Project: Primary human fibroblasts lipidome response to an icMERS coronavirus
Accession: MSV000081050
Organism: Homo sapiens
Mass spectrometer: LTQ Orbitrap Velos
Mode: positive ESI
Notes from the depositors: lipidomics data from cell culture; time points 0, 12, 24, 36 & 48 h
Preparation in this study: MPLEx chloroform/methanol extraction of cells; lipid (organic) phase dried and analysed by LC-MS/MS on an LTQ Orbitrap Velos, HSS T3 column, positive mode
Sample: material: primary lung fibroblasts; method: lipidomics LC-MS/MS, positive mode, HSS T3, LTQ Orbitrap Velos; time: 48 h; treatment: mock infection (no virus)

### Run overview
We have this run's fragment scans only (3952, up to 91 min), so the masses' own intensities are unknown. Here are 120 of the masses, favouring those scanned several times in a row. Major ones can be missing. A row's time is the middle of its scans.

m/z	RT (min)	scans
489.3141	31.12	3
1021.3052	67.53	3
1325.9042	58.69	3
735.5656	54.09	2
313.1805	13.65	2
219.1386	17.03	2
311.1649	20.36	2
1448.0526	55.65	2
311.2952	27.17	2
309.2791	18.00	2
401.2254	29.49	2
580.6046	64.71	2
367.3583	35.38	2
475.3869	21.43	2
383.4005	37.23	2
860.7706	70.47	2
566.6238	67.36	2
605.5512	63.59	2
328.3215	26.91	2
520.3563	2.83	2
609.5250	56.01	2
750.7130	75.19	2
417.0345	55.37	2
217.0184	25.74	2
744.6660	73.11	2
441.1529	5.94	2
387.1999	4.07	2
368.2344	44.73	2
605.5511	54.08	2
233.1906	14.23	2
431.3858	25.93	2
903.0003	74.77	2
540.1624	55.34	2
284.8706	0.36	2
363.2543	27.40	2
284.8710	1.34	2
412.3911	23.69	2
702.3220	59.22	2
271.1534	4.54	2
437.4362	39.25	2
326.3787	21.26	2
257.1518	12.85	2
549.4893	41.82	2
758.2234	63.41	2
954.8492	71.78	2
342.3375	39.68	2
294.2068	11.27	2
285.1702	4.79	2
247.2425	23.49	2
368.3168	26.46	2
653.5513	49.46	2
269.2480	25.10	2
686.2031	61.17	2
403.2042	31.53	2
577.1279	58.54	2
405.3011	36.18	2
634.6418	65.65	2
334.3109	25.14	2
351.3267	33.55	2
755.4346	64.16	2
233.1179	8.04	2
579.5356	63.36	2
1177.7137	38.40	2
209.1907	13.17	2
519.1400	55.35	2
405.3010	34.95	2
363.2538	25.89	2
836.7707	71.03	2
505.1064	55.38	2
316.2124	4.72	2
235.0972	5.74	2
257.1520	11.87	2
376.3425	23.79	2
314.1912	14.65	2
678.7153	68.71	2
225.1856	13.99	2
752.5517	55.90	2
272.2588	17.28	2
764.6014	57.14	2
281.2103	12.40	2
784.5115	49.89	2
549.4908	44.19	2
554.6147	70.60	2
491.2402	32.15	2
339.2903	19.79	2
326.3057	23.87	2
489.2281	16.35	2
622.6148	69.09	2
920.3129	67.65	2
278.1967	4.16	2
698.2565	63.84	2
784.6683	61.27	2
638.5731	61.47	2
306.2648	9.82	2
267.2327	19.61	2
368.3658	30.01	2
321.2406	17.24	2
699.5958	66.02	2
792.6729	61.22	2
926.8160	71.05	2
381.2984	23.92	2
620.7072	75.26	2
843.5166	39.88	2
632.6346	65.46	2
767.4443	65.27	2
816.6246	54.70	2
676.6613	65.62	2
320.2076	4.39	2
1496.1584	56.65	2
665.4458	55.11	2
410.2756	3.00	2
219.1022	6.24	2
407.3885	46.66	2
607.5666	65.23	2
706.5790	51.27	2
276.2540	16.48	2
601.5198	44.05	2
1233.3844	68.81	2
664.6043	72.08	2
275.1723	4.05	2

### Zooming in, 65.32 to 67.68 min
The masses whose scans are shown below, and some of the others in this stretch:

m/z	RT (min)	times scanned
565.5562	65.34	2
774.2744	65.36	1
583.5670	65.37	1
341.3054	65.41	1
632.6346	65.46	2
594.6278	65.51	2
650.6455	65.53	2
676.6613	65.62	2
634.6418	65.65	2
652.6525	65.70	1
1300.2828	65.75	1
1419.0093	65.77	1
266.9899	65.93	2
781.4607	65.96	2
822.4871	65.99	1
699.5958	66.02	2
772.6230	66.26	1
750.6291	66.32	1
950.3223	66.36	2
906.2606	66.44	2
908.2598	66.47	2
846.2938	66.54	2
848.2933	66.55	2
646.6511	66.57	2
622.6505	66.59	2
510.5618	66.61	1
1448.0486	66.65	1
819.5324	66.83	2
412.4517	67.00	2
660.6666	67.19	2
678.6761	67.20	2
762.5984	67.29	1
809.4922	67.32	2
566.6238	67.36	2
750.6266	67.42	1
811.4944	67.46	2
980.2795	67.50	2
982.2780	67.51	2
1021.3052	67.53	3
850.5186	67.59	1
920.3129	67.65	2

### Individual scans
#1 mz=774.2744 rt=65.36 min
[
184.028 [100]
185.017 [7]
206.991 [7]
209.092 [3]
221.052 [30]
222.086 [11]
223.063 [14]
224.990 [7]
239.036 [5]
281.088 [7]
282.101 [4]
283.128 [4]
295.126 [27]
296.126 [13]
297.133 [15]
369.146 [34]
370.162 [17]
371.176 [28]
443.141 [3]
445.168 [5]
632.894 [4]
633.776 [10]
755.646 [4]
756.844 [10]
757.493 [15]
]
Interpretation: Reads as siloxane background ion. A better scan would help confirm this.

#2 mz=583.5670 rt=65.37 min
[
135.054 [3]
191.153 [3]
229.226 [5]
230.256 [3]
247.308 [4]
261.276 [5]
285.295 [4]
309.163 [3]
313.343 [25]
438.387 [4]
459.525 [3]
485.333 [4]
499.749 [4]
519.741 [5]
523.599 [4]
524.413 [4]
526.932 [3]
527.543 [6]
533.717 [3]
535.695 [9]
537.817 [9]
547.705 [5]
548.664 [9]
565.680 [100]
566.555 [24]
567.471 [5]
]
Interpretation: Ion formula probably C37H75O4+. A better scan would help confirm this. Some main peaks are unassigned, so the spectrum may be mixed.

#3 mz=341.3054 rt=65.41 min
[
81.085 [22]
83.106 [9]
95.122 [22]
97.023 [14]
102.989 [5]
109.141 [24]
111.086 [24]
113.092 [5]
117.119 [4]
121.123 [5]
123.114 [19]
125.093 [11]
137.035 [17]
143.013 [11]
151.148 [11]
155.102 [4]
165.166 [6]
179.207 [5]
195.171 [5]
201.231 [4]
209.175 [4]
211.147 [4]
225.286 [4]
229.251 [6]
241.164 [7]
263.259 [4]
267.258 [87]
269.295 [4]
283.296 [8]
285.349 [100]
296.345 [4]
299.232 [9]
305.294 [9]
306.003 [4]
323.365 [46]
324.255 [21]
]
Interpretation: The ion is C21H41O3+. A better scan would help confirm this. Some main peaks are unassigned, so the spectrum may be mixed.

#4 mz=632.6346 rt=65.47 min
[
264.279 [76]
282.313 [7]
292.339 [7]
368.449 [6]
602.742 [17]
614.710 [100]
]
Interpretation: Ion formula probably C42H82NO2+. A better scan would help confirm this. Some main peaks are unassigned, so the spectrum may be mixed.

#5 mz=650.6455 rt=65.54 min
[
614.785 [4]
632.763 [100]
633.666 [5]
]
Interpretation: Ion formula probably C42H84NO3+. Some main peaks are unassigned, so the spectrum may be mixed.

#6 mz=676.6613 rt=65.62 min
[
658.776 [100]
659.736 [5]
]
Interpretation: The ion is C44H86NO3+. A better scan would help confirm this. Some main peaks are unassigned, so the spectrum may be mixed.

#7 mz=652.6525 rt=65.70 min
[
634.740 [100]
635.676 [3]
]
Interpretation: Ion formula probably C42H84NO3+. The selected precursor is its M+2 isotope peak.

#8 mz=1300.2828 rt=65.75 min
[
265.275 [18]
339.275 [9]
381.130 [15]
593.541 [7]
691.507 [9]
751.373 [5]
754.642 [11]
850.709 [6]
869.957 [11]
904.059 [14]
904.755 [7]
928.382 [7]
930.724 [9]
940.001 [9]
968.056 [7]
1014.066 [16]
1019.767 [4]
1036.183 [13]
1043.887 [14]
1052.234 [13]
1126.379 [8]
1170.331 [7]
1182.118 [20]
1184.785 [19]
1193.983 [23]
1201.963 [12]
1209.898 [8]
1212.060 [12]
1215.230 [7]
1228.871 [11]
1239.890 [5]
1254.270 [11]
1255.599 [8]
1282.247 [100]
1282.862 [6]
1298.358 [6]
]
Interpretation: Ion formula probably C84H167N2O6+. Another ion of the same compound would help confirm this.

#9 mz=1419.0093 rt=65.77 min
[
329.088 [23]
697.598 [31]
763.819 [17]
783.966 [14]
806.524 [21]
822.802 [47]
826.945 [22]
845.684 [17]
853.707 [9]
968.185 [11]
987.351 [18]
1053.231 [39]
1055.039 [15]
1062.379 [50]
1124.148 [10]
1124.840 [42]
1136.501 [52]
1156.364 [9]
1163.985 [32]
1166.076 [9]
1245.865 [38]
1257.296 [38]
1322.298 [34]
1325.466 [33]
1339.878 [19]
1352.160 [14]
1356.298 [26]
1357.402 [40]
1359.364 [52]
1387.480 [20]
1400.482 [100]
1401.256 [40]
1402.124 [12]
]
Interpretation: Ion formula probably C77H146NO17P2+. Some main peaks are unassigned, so the spectrum may be mixed.

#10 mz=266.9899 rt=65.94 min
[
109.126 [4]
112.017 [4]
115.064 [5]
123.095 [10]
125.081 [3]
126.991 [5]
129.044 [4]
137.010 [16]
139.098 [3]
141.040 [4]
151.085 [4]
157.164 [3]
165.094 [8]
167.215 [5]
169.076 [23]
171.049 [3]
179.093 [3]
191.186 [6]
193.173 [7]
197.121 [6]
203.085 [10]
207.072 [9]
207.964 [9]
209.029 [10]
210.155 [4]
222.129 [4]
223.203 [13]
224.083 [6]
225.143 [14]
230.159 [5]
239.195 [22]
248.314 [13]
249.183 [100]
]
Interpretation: Reads as inorganic or metal-containing ion. A better scan would help confirm this.

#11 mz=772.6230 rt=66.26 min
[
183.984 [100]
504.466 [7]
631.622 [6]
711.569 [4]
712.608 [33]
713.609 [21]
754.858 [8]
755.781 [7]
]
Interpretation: Ion formula probably C44H87NO7P+. Some main peaks are unassigned, so the spectrum may be mixed.

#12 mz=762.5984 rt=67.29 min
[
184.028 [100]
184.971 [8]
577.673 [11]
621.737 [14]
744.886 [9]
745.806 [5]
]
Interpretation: Ion formula probably C42H85NO8P+. A better scan would help confirm this.
Peak assignments: 184.028 = C8H9O3P+•

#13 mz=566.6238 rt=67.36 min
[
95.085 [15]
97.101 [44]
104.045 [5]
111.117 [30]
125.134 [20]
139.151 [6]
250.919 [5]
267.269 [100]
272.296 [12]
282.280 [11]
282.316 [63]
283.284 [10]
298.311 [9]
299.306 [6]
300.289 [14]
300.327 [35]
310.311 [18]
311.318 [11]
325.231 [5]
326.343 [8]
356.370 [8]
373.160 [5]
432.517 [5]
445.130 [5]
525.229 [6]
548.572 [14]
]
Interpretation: Ranked ion formulas (unconfirmed): C38H80NO+ 0.74. If right, neutral C38H79NO, [M+H]+. Assuming C38H80NO+: assigned ions: 326.343 C21H44NO+, 300.327 C19H42NO+, 298.311 C19H40NO+, 282.316 C19H40N+, 272.296 C17H38NO+, 267.269 C18H35O+, 125.134 C9H17+, 111.117 C8H15+, 97.101 C7H13+, 95.085 C7H11+.

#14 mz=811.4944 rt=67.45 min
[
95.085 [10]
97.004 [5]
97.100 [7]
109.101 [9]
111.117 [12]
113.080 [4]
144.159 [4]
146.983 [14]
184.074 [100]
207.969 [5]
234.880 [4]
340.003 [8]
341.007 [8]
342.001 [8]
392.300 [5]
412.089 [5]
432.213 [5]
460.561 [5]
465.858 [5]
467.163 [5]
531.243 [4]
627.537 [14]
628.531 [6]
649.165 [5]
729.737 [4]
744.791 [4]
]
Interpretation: Low-mass fragments fit 111.117 C8H15+, 109.101 C8H13+, 95.085 C7H11+.

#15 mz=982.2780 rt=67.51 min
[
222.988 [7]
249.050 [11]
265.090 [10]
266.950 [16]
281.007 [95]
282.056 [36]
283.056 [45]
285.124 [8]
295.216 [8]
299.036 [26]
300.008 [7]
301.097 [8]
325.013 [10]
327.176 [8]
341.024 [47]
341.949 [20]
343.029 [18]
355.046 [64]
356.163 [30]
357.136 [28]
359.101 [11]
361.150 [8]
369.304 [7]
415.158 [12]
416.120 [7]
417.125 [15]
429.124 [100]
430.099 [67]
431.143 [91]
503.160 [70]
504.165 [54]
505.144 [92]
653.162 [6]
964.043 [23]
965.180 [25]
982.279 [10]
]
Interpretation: Reads as siloxane background ion. A better scan would help confirm this.

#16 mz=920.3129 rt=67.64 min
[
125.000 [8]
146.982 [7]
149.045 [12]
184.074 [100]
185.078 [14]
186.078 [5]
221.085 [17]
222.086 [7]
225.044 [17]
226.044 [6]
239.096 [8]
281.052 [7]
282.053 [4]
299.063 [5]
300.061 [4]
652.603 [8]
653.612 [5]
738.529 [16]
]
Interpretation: Reads as siloxane background ion. A better scan would help confirm this.

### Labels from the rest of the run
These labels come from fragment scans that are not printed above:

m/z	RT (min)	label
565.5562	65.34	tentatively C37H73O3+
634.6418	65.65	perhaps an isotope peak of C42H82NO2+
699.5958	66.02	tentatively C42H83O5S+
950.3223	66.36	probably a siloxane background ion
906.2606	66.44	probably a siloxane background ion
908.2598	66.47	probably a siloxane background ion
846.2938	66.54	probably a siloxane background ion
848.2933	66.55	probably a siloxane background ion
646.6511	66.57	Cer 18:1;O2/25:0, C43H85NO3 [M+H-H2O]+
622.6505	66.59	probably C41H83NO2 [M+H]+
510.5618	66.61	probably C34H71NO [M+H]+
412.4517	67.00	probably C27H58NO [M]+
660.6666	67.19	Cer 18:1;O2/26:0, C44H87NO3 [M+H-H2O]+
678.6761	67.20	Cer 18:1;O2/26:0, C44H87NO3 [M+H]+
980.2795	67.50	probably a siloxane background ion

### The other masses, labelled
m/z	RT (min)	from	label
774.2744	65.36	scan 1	probably a siloxane background ion
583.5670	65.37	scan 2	tentatively C37H75O4+ (the spectrum may be mixed)
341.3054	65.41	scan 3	probably C21H41O3+ (the spectrum may be mixed)
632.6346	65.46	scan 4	tentatively C42H82NO2+ (the spectrum may be mixed)
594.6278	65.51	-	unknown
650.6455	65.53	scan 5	tentatively C42H84NO3+ (the spectrum may be mixed)
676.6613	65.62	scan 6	probably C44H86NO3+ (the spectrum may be mixed)
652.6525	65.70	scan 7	perhaps an isotope peak of C42H84NO3+
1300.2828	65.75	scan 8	tentatively C84H167N2O6+
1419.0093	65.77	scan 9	tentatively C77H146NO17P2+ (the spectrum may be mixed)
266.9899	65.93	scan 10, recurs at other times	probably an inorganic or metal-containing ion (perhaps background, or a peak's tail)
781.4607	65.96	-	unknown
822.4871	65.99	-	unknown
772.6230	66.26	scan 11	tentatively C44H87NO7P+ (the spectrum may be mixed)
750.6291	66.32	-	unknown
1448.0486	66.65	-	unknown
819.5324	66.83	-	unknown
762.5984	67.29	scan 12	tentatively C42H85NO8P+
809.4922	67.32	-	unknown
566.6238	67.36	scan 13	unknown
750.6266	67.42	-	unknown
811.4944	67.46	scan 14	unknown
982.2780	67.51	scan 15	probably a siloxane background ion
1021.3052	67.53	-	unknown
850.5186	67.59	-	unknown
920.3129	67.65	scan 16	probably a siloxane background ion